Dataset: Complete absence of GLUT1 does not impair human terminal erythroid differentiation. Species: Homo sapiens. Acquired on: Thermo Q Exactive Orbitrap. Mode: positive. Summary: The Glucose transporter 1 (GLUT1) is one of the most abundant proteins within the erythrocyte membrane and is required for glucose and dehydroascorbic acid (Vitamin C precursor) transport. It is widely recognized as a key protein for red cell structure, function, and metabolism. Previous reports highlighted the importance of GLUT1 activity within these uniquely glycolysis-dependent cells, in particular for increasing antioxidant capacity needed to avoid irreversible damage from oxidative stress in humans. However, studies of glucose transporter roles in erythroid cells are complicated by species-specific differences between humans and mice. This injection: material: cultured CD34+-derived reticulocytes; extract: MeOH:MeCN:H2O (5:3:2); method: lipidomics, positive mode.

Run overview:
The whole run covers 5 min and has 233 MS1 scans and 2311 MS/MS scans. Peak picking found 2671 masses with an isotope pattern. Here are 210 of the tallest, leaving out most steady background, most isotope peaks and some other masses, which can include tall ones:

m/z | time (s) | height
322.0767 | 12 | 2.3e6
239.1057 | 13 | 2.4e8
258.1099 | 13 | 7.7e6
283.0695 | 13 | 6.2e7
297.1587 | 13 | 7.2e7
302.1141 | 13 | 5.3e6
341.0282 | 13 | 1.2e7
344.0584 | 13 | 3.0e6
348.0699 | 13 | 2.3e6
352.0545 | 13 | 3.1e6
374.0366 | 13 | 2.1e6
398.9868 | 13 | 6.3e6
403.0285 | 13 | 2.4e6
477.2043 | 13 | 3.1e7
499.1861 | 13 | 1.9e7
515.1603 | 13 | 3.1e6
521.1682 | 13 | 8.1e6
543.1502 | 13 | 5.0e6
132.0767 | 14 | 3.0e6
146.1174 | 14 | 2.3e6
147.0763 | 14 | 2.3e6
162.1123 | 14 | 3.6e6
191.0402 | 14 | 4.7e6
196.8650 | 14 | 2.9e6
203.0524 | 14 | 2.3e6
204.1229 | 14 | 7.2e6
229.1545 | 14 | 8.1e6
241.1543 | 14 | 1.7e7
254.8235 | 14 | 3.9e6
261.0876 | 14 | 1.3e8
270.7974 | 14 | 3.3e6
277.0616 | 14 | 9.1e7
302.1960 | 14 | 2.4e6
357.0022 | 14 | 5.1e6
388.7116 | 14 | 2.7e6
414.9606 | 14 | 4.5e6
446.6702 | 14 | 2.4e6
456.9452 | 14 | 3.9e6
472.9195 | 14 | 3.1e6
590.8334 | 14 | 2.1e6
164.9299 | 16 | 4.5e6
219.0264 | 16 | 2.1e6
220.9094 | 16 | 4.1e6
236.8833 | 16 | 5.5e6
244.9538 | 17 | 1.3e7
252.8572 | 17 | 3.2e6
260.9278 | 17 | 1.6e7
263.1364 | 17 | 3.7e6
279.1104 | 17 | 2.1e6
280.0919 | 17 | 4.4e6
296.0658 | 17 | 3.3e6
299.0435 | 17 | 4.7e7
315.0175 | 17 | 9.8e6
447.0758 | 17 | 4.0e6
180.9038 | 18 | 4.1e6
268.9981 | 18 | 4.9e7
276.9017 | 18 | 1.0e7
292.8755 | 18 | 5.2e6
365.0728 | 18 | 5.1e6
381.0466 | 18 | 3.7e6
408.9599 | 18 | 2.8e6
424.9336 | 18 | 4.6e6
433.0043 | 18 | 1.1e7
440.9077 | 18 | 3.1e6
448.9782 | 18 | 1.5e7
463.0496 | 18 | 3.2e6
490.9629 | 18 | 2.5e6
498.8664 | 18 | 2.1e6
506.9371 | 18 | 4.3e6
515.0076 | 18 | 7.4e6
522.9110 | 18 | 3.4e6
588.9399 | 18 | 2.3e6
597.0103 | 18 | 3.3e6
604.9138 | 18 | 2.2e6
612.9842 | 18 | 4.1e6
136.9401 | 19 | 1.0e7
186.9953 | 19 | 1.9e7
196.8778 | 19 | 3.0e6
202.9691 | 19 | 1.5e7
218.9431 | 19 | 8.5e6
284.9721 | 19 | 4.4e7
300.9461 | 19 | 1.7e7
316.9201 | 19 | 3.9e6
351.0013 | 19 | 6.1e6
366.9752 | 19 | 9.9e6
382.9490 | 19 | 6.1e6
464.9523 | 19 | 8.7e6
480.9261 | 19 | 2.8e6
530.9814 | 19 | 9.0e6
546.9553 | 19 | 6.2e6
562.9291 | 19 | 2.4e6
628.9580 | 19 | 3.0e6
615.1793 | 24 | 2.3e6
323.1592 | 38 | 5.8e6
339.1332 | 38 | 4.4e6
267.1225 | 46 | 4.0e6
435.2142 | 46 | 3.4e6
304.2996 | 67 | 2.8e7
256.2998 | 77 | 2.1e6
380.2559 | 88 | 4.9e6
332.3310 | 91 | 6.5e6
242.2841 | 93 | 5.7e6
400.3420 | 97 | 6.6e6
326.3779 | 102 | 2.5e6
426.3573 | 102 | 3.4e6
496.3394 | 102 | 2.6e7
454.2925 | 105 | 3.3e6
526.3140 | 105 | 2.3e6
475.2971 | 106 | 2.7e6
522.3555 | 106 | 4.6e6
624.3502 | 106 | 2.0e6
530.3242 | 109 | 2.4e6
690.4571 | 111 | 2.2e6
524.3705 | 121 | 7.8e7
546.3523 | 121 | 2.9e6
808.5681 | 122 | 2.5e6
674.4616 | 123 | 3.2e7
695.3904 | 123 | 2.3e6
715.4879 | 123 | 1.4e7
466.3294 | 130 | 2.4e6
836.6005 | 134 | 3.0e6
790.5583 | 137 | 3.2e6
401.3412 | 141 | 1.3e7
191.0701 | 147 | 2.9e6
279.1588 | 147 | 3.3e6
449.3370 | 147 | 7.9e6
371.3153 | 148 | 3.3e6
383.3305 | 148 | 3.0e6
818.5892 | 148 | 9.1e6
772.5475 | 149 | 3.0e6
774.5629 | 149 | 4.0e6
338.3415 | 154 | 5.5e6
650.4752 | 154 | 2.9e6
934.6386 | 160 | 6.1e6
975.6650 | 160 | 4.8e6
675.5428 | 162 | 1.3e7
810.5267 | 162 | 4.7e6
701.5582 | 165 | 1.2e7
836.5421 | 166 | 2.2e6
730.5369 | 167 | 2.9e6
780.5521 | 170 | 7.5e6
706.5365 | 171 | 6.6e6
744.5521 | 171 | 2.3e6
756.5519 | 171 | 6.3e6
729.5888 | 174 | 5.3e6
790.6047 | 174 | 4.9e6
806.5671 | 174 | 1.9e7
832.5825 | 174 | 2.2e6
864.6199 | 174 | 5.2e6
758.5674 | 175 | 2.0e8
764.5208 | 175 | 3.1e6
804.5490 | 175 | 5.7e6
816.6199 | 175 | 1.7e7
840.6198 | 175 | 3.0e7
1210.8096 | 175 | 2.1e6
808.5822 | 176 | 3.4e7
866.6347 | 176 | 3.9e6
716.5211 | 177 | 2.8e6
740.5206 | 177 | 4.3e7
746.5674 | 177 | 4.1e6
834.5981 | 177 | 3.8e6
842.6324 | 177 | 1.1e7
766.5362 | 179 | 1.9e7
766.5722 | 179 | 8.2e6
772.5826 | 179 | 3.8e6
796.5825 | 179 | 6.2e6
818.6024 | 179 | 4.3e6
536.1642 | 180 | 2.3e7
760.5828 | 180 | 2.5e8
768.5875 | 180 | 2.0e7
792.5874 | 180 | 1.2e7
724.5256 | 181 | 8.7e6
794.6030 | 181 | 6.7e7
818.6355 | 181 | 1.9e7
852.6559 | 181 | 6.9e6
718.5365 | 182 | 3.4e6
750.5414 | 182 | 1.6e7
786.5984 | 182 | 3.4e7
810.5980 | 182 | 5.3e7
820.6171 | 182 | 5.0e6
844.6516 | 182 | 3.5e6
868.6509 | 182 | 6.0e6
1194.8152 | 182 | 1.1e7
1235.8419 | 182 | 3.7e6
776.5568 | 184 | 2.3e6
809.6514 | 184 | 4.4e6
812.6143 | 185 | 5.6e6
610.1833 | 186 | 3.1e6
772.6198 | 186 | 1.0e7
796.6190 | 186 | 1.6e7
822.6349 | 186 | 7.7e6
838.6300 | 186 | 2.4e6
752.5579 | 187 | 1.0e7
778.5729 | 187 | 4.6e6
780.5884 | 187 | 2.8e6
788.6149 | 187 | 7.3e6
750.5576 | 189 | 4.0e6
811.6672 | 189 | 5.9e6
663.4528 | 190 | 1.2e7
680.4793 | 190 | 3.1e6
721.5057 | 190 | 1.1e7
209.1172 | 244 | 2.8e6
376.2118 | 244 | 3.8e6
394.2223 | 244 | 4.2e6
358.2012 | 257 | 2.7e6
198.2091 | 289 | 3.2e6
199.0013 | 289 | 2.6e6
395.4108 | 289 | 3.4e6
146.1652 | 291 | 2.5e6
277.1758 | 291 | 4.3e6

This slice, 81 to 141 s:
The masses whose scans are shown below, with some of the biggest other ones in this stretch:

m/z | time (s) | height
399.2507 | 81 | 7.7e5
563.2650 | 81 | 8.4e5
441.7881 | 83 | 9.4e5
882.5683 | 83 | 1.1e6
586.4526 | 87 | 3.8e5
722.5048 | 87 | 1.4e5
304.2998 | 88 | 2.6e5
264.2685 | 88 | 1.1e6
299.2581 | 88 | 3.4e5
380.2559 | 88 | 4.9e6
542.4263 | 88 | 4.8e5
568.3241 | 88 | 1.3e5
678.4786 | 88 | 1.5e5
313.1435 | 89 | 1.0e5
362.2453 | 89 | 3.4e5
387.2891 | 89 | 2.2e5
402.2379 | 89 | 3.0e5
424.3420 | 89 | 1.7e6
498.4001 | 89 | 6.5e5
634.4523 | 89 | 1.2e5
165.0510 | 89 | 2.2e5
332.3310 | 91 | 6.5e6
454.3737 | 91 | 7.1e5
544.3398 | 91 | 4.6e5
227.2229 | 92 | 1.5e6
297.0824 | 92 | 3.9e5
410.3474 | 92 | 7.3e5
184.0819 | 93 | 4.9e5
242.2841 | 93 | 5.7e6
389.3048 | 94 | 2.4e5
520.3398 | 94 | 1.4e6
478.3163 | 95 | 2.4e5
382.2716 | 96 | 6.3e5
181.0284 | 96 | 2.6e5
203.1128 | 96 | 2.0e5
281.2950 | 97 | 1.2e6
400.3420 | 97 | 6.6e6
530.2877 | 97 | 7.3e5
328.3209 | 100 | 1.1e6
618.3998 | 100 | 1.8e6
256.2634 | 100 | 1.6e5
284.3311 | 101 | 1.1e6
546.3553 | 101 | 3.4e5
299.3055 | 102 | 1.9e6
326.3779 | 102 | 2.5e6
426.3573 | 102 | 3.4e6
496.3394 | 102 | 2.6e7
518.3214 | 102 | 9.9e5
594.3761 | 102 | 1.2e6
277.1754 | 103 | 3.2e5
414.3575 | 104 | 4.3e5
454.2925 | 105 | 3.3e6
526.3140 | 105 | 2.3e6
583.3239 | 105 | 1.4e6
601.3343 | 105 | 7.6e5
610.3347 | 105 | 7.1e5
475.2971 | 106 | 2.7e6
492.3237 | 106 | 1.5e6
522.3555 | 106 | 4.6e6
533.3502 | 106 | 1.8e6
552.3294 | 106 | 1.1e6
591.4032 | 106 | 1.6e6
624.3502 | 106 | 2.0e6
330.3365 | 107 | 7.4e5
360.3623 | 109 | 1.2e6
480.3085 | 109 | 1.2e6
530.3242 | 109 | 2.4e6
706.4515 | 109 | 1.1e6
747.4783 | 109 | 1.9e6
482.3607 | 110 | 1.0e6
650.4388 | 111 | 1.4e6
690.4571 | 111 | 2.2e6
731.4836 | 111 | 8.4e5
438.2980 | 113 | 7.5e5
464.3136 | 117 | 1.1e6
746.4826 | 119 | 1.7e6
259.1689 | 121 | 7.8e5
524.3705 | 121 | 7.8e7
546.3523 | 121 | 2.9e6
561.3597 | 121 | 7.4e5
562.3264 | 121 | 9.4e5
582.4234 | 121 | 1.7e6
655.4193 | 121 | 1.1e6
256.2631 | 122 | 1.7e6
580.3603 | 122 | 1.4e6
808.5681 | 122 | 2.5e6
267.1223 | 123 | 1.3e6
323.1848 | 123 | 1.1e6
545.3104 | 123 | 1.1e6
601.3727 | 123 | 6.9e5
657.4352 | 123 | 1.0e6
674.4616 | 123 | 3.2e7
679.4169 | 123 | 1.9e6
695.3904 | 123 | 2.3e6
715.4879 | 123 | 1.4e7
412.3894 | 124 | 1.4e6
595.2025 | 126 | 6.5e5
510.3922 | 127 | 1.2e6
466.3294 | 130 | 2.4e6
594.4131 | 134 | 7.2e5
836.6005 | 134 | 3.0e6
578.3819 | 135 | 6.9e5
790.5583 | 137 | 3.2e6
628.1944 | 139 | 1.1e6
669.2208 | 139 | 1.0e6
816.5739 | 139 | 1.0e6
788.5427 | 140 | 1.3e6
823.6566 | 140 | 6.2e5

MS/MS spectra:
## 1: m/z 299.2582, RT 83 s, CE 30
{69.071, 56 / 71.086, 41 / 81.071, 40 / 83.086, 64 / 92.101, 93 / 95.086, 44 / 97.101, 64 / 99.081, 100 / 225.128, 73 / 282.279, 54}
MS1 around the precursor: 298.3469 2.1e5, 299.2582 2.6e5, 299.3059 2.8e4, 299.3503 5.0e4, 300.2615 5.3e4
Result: Ion formula C18H35O3+; adduct and structure open.
Fragment ions:
  99.081: C6H11O+
  97.101: C7H13+
  95.086: C7H11+
  83.086: C6H11+
  81.071: C6H9+
  71.086: C5H11+
  69.071: C5H9+
Candidates for C18H34O3 [M+H]+, with the chance of each:
  FA 18:1+1O, CCCCCCCCC1OC1CCCCCCCC(=O)O 0.22
  13-oxo-octadecanoic acid, CCCCCC(=O)CCCCCCCCCCCC(=O)O 0.05
  not listed 0.73

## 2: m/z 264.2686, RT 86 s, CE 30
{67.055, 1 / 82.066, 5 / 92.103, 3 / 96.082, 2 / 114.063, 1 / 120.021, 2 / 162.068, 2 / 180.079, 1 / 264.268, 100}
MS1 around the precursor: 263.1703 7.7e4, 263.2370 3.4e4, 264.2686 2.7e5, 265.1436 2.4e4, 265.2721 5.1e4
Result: Best ion formula, uncertain: C18H34N+.

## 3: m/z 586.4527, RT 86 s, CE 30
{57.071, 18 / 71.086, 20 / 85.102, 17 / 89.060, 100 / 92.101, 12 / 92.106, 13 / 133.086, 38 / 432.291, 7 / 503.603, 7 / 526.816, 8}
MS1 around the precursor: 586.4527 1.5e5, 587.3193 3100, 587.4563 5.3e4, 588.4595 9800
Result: Tentatively CCCCCCCCCCCOCCOCCOCCOCCOCCOCCOCCOCCOCCO or a related isomer (C29H60O10, [M+NH4]+). Likely class: Organooxygen compounds.
Fragment ions:
  133.086: C6H13O3+
  89.060: C4H9O2+
  85.102: C6H13+
  71.086: C5H11+
  57.071: C4H9+

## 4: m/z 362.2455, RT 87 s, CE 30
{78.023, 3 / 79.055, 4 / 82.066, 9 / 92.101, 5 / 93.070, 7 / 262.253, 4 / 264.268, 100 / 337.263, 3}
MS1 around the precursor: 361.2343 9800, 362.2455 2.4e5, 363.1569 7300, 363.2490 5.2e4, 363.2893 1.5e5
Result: Ion formula C18H37NO4P+; adduct and structure open.

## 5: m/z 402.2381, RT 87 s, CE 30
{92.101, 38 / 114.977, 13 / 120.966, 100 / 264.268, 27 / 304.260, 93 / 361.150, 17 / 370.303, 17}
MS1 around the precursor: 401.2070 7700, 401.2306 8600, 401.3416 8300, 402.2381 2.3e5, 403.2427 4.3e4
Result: Best ion formula, uncertain: C18H38NNaO5P+. This scan alone may not settle the call. Much of the strong signal is not assigned to this ion.

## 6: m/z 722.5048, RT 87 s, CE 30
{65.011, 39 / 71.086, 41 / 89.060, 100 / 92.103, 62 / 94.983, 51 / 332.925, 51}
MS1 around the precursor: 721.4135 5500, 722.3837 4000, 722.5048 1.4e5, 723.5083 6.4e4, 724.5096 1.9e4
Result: Tentatively CCCCCCCCCc1ccc(OCCOCCOCCOCCOCCOCCOCCOCCOCCOCCOCCO)cc1 or a related isomer (C37H68O12, [M+NH4]+). Likely class: Phenol ethers. This scan alone may not settle the call.
Fragment ions:
  89.060: C4H9O2+
  71.086: C5H11+
Candidates for C37H68O12 [M+NH4]+, with the chance of each:
  CCCCCCCCCc1ccc(OCCOCCOCCOCCOCCOCCOCCOCCOCCOCCOCCO)cc1 0.33
  CCCCCCC(C)(C)c1ccc(OCCOCCOCCOCCOCCOCCOCCOCCOCCOCCOCCO)cc1 0.10
  CCC(C)CCC(CC)c1ccc(OCCOCCOCCOCCOCCOCCOCCOCCOCCOCCOCCO)cc1 0.05
  not listed 0.52

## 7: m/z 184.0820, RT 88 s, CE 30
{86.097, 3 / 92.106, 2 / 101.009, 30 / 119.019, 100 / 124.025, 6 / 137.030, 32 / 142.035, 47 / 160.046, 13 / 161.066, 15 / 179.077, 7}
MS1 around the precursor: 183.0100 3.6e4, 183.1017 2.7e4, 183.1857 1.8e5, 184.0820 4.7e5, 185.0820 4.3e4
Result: Reads as magnesium adduct ion (MgC7H14NO3+).

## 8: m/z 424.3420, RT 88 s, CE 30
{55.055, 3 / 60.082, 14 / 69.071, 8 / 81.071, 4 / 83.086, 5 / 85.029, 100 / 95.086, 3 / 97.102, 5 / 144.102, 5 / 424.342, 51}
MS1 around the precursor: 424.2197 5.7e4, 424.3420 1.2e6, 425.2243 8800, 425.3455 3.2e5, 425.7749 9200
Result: Ion formula C25H46NO4+; adduct and structure open. Likely class: Fatty Acyls.
Fragment ions:
  424.342: C25H46NO4+ precursor
  144.102: C7H14NO2+
  97.102: C7H13+
  85.029: C4H5O2+
  83.086: C6H11+
  69.071: C5H9+
  60.082: C3H10N+

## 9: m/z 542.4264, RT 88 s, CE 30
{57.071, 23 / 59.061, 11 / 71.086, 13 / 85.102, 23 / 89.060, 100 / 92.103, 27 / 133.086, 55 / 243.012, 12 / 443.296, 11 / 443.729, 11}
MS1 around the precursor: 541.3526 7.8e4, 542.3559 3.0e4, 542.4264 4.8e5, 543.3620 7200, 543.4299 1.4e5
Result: Tentatively CCCCCCCCCCCOCCOCCOCCOCCOCCOCCOCCOCCO or a related isomer (C27H56O9, [M+NH4]+). Likely class: Organooxygen compounds.
Fragment ions:
  133.086: C6H13O3+
  89.060: C4H9O2+
  85.102: C6H13+
  71.086: C5H11+
  57.071: C4H9+

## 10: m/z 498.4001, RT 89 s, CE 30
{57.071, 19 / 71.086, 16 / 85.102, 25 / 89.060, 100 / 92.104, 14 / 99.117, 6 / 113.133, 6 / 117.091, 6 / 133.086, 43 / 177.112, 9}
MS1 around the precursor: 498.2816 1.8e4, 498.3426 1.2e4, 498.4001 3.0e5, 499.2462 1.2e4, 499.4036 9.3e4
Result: Tentatively CCCCCCCCCCCOCCOCCOCCOCCOCCOCCOCCO or a related isomer (C25H52O8, [M+NH4]+). Likely class: Organooxygen compounds.
Fragment ions:
  177.112: C8H17O4+
  133.086: C6H13O3+
  117.091: C6H13O2+
  113.133: C8H17+
  99.117: C7H15+
  89.060: C4H9O2+
  85.102: C6H13+
  71.086: C5H11+
  57.071: C4H9+

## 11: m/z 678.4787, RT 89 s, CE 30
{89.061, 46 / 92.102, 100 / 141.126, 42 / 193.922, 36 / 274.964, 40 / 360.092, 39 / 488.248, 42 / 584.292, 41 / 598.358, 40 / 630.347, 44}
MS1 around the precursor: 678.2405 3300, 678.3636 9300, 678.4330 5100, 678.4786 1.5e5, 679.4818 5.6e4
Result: Best ion formula, uncertain: C35H68NO11+. This scan alone may not settle the call. Much of the strong signal is not assigned to this ion.

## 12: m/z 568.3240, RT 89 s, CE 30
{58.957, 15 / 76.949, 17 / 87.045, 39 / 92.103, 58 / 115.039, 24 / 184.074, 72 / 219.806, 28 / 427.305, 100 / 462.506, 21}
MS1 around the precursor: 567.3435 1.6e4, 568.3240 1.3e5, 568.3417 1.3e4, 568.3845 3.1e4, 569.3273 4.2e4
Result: No confident formula. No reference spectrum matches.

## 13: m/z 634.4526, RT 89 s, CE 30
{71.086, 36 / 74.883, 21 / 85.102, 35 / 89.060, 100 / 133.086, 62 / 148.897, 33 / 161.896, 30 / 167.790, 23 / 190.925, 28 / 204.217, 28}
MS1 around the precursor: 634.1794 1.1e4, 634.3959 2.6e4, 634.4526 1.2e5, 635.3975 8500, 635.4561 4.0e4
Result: [M+NH4]+ of C33H60O10; best candidate, uncertain: Nonoxynol-9, CCCCCCCCCc1ccc(OCCOCCOCCOCCOCCOCCOCCOCCOCCO)cc1.
Fragment ions:
  133.086: C6H13O3+
  89.060: C4H9O2+
  85.102: C6H13+
  71.086: C5H11+
Candidates for C33H60O10 [M+NH4]+, with the chance of each:
  Nonoxynol-9, CCCCCCCCCc1ccc(OCCOCCOCCOCCOCCOCCOCCOCCOCCO)cc1 0.66
  not listed 0.34

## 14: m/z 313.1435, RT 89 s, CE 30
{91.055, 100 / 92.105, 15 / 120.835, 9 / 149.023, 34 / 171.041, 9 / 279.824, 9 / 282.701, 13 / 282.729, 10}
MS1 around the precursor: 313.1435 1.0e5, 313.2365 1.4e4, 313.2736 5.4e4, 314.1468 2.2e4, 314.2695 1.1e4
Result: Tentatively Benzyl butyl phthalate, CCCCOC(=O)c1ccccc1C(=O)OCc1ccccc1 or a related isomer (C19H20O4, [M+H]+). This scan alone may not settle the call.
Fragment ions:
  149.023: C8H5O3+
  91.055: C7H7+
Candidates for C19H20O4 [M+H]+, with the chance of each:
  Benzyl butyl phthalate, CCCCOC(=O)c1ccccc1C(=O)OCc1ccccc1 0.42
  not listed 0.58

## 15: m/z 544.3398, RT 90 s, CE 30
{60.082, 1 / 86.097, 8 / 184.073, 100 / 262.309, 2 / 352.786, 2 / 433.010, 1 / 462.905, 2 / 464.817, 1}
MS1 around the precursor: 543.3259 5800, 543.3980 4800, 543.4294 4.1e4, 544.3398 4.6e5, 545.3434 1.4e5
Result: Probably LPC 20:4, C28H50NO7P, as [M+H]+.
Fragment ions:
  184.073: C5H15NO4P+
  86.097: C5H12N+

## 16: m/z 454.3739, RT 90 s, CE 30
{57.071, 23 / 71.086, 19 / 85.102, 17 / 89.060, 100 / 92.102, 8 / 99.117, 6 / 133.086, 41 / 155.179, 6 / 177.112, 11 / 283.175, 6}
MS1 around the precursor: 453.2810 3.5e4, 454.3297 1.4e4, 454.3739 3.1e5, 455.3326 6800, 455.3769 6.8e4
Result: Tentatively CCCCCCCCCCCOCCOCCOCCOCCOCCOCCO or a related isomer (C23H48O7, [M+NH4]+). Likely class: Organooxygen compounds.
Fragment ions:
  177.112: C8H17O4+
  155.179: C11H23+
  133.086: C6H13O3+
  99.117: C7H15+
  89.060: C4H9O2+
  85.102: C6H13+
  71.086: C5H11+
  57.071: C4H9+

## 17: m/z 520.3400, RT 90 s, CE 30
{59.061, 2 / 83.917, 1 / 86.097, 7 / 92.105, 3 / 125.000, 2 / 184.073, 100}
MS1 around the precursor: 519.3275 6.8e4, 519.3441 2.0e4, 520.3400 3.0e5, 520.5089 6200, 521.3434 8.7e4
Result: Probably LPC 18:2, C26H50NO7P, as [M+H]+.
Fragment ions:
  184.073: C5H15NO4P+
  86.097: C5H12N+

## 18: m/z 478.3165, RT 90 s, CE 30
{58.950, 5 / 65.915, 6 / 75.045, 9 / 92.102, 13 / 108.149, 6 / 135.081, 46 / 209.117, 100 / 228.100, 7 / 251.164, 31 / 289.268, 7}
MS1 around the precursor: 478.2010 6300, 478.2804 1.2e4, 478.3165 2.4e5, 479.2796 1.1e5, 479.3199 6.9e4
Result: [M+NH4]+ of C27H40O6; best candidate, uncertain: CC(C)OCC(O)COc1ccc(C(C)(C)c2ccc(OCC(O)COC(C)C)cc2)cc1. Likely class: Benzene and substituted derivatives.
Fragment ions:
  251.164: C15H23O3+
  209.117: C12H17O3+
  135.081: C9H11O+
  75.045: C3H7O2+
Candidates for C27H40O6 [M+NH4]+, with the chance of each:
  CC(C)OCC(O)COc1ccc(C(C)(C)c2ccc(OCC(O)COC(C)C)cc2)cc1 0.59
  not listed 0.41

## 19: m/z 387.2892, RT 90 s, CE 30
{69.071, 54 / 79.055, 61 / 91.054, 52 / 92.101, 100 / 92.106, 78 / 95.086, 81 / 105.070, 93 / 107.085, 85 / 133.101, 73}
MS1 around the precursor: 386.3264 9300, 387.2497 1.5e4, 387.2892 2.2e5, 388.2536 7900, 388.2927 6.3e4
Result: Best ion formula, uncertain: C25H39O3+.
Fragment ions:
  107.085: C8H11+
  105.070: C8H9+
  95.086: C7H11+
  91.054: C7H7+
  79.055: C6H7+
  69.071: C5H9+
Candidates for C25H38O3 [M+H]+, with the chance of each:
  CCCCCCCCCc1cc(O)c2c(c1)OC(C)(C)C1CC=C(CO)CC21 0.20
  Dexanabinol, CCCCCCC(C)(C)c1cc(O)c2c(c1)OC(C)(C)C1CC=C(CO)CC21 0.04
  not listed 0.76

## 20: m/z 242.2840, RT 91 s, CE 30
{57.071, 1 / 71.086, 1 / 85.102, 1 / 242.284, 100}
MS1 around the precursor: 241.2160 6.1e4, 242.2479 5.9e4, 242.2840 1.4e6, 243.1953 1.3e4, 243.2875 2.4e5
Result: Ion formula C16H36N+; adduct and structure open. Likely class: Organonitrogen compounds.
Fragment ions:
  242.284: C16H36N+ precursor
  85.102: C6H13+
  71.086: C5H11+
  57.071: C4H9+

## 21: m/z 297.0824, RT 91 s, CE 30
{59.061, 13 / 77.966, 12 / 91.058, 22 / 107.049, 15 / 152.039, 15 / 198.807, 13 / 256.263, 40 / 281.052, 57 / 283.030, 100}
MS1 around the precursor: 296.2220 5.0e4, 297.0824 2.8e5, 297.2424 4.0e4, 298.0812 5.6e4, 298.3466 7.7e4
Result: Reads as metal adduct ion.

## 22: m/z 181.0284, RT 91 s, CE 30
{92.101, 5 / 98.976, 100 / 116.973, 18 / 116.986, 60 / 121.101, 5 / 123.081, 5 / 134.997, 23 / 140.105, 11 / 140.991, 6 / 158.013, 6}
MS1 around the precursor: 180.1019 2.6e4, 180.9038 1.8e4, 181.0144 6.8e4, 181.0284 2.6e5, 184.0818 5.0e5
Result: Reads as inorganic or metal-containing ion.

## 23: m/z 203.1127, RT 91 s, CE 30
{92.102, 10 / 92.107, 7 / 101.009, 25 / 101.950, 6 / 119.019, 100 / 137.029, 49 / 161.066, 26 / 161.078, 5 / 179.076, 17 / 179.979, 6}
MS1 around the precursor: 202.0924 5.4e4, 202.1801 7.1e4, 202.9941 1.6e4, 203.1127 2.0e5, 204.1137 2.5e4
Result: Reads as magnesium adduct ion (MgC8H19O4+).

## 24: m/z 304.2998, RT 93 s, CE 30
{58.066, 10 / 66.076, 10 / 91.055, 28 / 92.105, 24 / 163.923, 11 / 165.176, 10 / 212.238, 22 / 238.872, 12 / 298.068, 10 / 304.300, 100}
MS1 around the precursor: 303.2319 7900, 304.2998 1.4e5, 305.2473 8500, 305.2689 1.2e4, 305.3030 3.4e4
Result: Tentatively Benzododecinium, CCCCCCCCCCCC[N+](C)(C)Cc1ccccc1 or a related isomer (C21H38N, [M]+).

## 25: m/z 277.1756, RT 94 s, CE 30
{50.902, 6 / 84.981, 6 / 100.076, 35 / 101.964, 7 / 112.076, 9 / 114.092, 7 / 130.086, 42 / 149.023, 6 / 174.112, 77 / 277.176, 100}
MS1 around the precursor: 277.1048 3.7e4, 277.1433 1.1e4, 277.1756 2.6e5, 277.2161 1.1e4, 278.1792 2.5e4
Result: Best ion formula, uncertain: C12H25N2O5+.
Fragment ions:
  277.176: C12H25N2O5+ precursor
  174.112: C8H16NO3+
  130.086: C6H12NO2+
  114.092: C6H12NO+
  112.076: C6H10NO+
  100.076: C5H10NO+

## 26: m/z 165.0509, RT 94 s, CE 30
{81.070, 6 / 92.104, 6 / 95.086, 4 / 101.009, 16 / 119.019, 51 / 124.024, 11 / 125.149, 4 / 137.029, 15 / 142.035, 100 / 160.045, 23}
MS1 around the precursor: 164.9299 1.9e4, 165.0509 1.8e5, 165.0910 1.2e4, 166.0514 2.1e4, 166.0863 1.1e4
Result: Reads as magnesium adduct ion (MgC6H9N2O2+).

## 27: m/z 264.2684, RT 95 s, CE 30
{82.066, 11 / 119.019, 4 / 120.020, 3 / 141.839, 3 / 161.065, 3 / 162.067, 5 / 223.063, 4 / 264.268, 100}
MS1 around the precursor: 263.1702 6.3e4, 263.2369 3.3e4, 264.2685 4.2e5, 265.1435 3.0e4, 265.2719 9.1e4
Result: Best ion formula, uncertain: C18H34N+. This scan alone may not settle the call.

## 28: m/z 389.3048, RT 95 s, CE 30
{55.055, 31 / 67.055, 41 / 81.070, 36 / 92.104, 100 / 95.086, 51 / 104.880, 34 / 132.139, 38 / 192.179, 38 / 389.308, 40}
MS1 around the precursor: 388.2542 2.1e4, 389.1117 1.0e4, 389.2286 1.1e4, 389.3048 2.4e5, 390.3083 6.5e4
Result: Best ion formula, uncertain: C25H41O3+. This scan alone may not settle the call. Much of the strong signal is not assigned to this ion.

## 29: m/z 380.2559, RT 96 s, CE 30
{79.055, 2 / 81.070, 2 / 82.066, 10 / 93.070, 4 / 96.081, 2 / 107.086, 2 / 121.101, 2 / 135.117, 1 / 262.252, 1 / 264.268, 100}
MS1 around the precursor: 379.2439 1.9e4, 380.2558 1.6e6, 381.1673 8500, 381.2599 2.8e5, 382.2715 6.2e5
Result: [M+H]+ of SPBP 18:1;O2, C18H38NO5P; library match, given at the level the spectrum supports. Compound class: sphingoid base phosphate.
Fragment ions:
  135.117: C10H15+
  121.101: C9H13+
  107.086: C8H11+
  96.081: C6H10N+
  93.070: C7H9+
  82.066: C5H8N+
  81.070: C6H9+
  79.055: C6H7+

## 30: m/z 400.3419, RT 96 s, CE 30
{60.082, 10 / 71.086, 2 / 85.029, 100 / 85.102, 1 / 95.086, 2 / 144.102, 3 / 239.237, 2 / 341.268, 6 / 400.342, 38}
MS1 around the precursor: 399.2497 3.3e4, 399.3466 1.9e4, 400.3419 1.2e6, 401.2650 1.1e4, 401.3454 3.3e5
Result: Ion formula C23H46NO4+; adduct and structure open. Likely class: Fatty Acyls.
Fragment ions:
  400.342: C23H46NO4+ precursor
  85.029: C4H5O2+
  60.082: C3H10N+

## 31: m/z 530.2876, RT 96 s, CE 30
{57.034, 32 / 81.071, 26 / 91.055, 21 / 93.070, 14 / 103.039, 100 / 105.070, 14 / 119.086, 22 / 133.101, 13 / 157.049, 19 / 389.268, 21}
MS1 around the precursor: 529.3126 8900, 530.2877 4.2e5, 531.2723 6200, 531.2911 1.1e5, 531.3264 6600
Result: Ion formula C26H45NO8P+; adduct and structure open. Likely class: Glycerophospholipids.
Fragment ions:
  157.049: C7H9O4+
  133.101: C10H13+
  119.086: C9H11+
  105.070: C8H9+
  103.039: C4H7O3+
  93.070: C7H9+
  91.055: C7H7+
  81.071: C6H9+
  57.034: C3H5O+

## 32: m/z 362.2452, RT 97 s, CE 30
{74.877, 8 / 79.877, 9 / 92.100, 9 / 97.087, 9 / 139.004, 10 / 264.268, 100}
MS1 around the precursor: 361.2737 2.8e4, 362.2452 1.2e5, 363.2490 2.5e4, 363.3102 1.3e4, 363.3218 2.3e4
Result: Ion formula C18H37NO4P+; adduct and structure open.

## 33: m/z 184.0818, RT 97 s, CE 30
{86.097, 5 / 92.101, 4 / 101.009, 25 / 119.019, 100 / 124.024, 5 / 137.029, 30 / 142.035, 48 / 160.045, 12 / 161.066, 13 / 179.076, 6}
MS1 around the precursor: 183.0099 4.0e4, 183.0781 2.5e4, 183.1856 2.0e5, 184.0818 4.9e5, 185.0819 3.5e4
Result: Reads as magnesium adduct ion (MgC7H14NO3+).

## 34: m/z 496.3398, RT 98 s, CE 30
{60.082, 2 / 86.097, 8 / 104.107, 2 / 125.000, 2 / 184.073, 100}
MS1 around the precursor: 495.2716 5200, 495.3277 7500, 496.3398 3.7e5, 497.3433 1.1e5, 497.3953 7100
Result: [M+H]+ of LPC 16:0, C24H50NO7P (rule-based lipid annotation).
Fragment ions:
  184.073: C5H15NO4P+
  86.097: C5H12N+

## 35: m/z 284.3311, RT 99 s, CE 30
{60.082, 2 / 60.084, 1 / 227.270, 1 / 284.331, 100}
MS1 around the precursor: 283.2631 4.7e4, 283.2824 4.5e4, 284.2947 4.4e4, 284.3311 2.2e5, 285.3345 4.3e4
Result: Ion formula C19H42N+; adduct and structure open. Likely class: Organonitrogen compounds.
Fragment ions:
  284.331: C19H42N+ precursor
  60.082: C3H10N+

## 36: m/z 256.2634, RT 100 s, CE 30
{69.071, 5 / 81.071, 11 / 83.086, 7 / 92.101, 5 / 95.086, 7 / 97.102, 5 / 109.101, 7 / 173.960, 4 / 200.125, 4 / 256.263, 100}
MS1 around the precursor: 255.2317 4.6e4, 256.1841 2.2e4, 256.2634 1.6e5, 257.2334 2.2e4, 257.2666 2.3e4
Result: Ion formula C16H34NO+; adduct and structure open.
Fragment ions:
  256.263: C16H34NO+ precursor
  109.101: C8H13+
  97.102: C7H13+
  95.086: C7H11+
  83.086: C6H11+
  81.071: C6H9+
  69.071: C5H9+

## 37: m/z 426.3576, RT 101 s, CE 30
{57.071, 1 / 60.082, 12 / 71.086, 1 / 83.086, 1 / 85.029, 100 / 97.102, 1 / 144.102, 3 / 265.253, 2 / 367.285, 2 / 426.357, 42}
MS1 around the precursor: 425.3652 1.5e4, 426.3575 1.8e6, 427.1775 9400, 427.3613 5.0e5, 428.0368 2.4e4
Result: Ion formula C25H48NO4+; adduct and structure open. Likely class: Fatty Acyls.
Fragment ions:
  426.357: C25H48NO4+ precursor
  85.029: C4H5O2+
  60.082: C3H10N+

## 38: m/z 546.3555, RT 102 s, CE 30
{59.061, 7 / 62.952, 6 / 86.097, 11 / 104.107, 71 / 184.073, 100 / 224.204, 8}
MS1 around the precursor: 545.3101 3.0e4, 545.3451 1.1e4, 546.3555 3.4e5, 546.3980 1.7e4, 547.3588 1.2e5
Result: Level 3: LPC 20:3 | C28H52NO7P | [M+H]+.
Fragment ions:
  184.073: C5H15NO4P+
  104.107: C5H14NO+
  86.097: C5H12N+

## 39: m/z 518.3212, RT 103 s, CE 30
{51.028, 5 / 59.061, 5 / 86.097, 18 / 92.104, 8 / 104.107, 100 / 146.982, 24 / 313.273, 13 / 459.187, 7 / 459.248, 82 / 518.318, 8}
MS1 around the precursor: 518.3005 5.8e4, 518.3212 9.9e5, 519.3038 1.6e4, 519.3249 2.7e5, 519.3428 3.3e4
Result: Appears at about the same time as scan 34, and the two masses fit one molecule, C24H50NO7P, as [M+H]+ there and [M+Na]+ here. C24H50NO7P, seen as [M+Na]+: LPC 16:0. Class: lysophosphatidylcholine.
Fragment ions:
  518.318: C24H50NNaO7P+ precursor
  146.982: C2H5NaO4P+
  104.107: C5H14NO+
  86.097: C5H12N+

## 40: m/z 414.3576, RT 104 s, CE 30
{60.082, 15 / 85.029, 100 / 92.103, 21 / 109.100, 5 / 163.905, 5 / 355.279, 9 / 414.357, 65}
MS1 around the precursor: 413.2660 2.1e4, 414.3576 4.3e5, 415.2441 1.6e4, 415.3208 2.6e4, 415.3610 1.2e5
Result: Ion formula C24H48NO4+; adduct and structure open.
Fragment ions:
  414.357: C24H48NO4+ precursor
  85.029: C4H5O2+
  60.082: C3H10N+

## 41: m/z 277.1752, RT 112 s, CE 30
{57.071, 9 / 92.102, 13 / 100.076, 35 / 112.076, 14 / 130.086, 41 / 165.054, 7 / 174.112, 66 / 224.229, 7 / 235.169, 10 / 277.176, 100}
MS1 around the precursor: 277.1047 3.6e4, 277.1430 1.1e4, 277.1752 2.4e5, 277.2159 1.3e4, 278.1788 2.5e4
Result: Best ion formula, uncertain: C12H25N2O5+.
Fragment ions:
  277.176: C12H25N2O5+ precursor
  174.112: C8H16NO3+
  130.086: C6H12NO2+
  112.076: C6H10NO+
  100.076: C5H10NO+
  57.071: C4H9+

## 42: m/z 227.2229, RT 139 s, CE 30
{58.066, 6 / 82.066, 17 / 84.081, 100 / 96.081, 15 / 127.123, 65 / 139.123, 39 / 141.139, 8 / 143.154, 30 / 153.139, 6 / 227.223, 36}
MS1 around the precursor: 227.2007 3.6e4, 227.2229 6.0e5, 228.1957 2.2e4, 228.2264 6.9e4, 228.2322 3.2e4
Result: Ion C12H27N4+, likely [M+H]+ of C12H26N4; structure open.
Fragment ions:
  227.223: C12H27N4+ precursor
  153.139: C9H17N2+ loss of C3H10N2
  143.154: C8H19N2+ loss of C4H8N2
  141.139: C8H17N2+ loss of C4H10N2
  139.123: C8H15N2+ loss of C4H12N2
  127.123: C7H15N2+
  96.081: C6H10N+
  84.081: C5H10N+
  82.066: C5H8N+
  58.066: C3H8N+
Candidates for C12H26N4 [M+H]+, with the chance of each:
  1,5,9,13-tetrazacyclohexadec-13-ene, C1=NCCCNCCCNCCCNCC1 0.28
  2-[4-(1,3-diazinan-2-yl)butyl]-1,3-diazinane, C1CNC(CCCCC2NCCCN2)NC1 0.06
  1,4,8,11-tetrazabicyclo[6.6.2]hexadecane, C1CNCCN2CCCNCCN(C1)CC2 0.05
  1-[4-(1,3-diazinan-2-yl)butyl]-1,3-diazinane, C1CNC(CCCCN2CCCNC2)NC1 0.03
  not listed 0.58

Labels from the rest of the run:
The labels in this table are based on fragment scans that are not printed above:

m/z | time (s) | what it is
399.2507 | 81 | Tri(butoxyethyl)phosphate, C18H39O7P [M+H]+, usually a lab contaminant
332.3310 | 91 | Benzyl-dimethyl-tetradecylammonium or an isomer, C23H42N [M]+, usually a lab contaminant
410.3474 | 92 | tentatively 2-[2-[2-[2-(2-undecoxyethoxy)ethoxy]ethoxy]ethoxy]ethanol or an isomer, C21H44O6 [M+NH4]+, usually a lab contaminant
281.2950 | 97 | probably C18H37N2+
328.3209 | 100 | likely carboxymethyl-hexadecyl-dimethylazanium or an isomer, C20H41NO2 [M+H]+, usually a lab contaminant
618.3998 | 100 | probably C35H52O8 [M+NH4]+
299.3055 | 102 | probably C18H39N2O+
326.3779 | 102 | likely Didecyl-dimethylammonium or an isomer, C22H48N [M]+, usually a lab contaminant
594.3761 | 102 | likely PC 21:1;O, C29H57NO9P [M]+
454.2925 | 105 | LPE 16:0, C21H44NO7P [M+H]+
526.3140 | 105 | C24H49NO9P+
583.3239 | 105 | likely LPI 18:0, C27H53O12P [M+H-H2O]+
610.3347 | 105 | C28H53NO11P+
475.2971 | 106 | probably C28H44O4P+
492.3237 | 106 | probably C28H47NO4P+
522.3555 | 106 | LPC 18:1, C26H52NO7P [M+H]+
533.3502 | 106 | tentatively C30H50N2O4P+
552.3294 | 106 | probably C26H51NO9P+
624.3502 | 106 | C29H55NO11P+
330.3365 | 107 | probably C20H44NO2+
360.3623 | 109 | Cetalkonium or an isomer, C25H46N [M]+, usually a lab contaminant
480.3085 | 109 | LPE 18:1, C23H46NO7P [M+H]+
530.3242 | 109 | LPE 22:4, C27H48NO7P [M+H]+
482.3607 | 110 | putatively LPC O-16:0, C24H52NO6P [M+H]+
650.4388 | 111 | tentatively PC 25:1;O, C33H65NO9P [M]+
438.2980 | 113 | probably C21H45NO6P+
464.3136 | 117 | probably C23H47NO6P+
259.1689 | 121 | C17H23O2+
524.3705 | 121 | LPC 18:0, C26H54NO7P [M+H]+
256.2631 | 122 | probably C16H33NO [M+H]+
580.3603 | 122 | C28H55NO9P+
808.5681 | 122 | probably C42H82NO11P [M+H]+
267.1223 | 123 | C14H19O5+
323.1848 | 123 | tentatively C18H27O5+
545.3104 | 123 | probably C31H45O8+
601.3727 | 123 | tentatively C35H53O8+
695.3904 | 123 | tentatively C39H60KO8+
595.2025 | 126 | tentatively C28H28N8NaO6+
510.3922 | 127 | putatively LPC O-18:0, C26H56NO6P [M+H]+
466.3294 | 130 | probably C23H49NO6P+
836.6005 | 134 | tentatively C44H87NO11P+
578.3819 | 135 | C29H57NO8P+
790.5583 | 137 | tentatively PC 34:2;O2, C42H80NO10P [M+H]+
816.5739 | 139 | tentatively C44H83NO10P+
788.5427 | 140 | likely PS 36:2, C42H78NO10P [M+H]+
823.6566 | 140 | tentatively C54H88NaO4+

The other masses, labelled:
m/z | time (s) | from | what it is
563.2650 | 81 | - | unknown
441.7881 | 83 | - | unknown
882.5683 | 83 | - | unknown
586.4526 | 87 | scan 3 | tentatively CCCCCCCCCCCOCCOCCOCCOCCOCCOCCOCCOCCOCCO or an isomer, C29H60O10 [M+NH4]+, usually a lab contaminant
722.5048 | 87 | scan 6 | tentatively CCCCCCCCCc1ccc(OCCOCCOCCOCCOCCOCCOCCOCCOCCOCCOCCO)cc1 or an isomer, C37H68O12 [M+NH4]+, usually a lab contaminant
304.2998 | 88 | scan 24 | tentatively Benzododecinium or an isomer, C21H38N [M]+, usually a lab contaminant
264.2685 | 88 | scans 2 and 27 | tentatively C18H34N+
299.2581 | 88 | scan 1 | C18H35O3+
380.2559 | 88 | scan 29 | putatively SPBP 18:1;O2, C18H38NO5P [M+H]+
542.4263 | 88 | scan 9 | tentatively CCCCCCCCCCCOCCOCCOCCOCCOCCOCCOCCOCCO or an isomer, C27H56O9 [M+NH4]+, usually a lab contaminant
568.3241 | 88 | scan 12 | unknown
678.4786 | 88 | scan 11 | tentatively C35H68NO11+ (the spectrum may be mixed)
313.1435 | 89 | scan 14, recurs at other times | tentatively Benzyl butyl phthalate or an isomer, C19H20O4 [M+H]+, usually a lab contaminant (perhaps background, or a peak's tail)
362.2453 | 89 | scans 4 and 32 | probably C18H37NO4P+
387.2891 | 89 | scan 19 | tentatively C25H39O3+
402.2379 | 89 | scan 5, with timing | probably [M+Na]+ of the molecule that gives 380.2559 (putatively SPBP 18:1;O2)
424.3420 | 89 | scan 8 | C25H46NO4+
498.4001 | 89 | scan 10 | tentatively CCCCCCCCCCCOCCOCCOCCOCCOCCOCCOCCO or an isomer, C25H52O8 [M+NH4]+, usually a lab contaminant
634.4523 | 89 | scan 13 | tentatively Nonoxynol-9, C33H60O10 [M+NH4]+, usually a lab contaminant
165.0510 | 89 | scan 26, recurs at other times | probably a magnesium adduct ion (perhaps background, or a peak's tail)
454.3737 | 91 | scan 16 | tentatively CCCCCCCCCCCOCCOCCOCCOCCOCCOCCO or an isomer, C23H48O7 [M+NH4]+, usually a lab contaminant
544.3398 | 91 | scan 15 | likely LPC 20:4, C28H50NO7P [M+H]+
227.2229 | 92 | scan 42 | probably C12H26N4 [M+H]+
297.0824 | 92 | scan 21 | probably a metal adduct ion
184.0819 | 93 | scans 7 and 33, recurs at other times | probably a magnesium adduct ion (perhaps background, or a peak's tail)
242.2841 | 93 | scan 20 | C16H36N+
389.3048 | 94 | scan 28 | tentatively C25H41O3+ (the spectrum may be mixed)
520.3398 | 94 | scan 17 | likely LPC 18:2, C26H50NO7P [M+H]+
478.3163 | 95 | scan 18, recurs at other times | tentatively CC(C)OCC(O)COc1ccc(C(C)(C)c2ccc(OCC(O)COC(C)C)cc2)cc1, C27H40O6 [M+NH4]+, usually a lab contaminant (perhaps background, or a peak's tail)
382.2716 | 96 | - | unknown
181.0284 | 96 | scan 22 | probably an inorganic or metal-containing ion
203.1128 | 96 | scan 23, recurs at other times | probably a magnesium adduct ion (perhaps background, or a peak's tail)
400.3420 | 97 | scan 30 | C23H46NO4+
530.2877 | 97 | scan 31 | C26H45NO8P+
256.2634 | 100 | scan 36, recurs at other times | C16H34NO+ (perhaps background, or a peak's tail)
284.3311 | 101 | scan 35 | C19H42N+
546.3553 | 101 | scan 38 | LPC 20:3, C28H52NO7P [M+H]+
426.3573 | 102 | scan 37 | C25H48NO4+
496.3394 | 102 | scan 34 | LPC 16:0, C24H50NO7P [M+H]+
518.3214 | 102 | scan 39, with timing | probably [M+Na]+ of the molecule that gives 496.3394 (LPC 16:0)
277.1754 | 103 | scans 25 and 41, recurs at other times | tentatively C12H25N2O5+ (perhaps background, or a peak's tail)
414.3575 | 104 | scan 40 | C24H48NO4+
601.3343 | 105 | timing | probably [M+H]+ of the molecule that gives 583.3239 (likely LPI 18:0)
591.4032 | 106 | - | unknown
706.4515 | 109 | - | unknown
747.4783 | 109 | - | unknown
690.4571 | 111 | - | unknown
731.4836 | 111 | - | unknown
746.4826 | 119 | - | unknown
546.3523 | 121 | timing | probably [M+Na]+ of the molecule that gives 524.3705 (LPC 18:0)
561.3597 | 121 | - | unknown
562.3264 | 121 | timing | probably [M+K]+ of the molecule that gives 524.3705 (LPC 18:0)
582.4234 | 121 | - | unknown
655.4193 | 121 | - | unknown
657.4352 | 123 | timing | probably [M+H]+ of the molecule that gives 695.3904 (tentatively C39H60O8)
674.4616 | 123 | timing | probably [M+NH4]+ of the molecule that gives 695.3904 (tentatively C39H60O8)
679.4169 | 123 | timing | probably [M+Na]+ of the molecule that gives 695.3904 (tentatively C39H60O8)
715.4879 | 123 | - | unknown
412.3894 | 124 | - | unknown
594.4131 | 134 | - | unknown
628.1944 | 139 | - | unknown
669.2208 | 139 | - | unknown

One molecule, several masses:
- At 88 s, 2 masses probably come from one molecule, putatively SPBP 18:1;O2 (C18H38NO5P): 380.2559 [M+H]+ and 402.2379 [M+Na]+.
- At 102 s, 2 masses probably come from one molecule, LPC 16:0 (C24H50NO7P): 496.3394 [M+H]+ and 518.3214 [M+Na]+.
- At 105 s, 2 masses probably come from one molecule, likely LPI 18:0 (C27H53O12P): 583.3239 [M+H-H2O]+ and 601.3343 [M+H]+.
- At 121 s, 3 masses probably come from one molecule, LPC 18:0 (C26H54NO7P): 524.3705 [M+H]+, 546.3523 [M+Na]+ and 562.3264 [M+K]+.
- At 123 s, 4 masses probably come from one molecule, C39H60O8: 695.3904 [M+K]+, 657.4352 [M+H]+, 679.4169 [M+Na]+ and 674.4616 [M+NH4]+.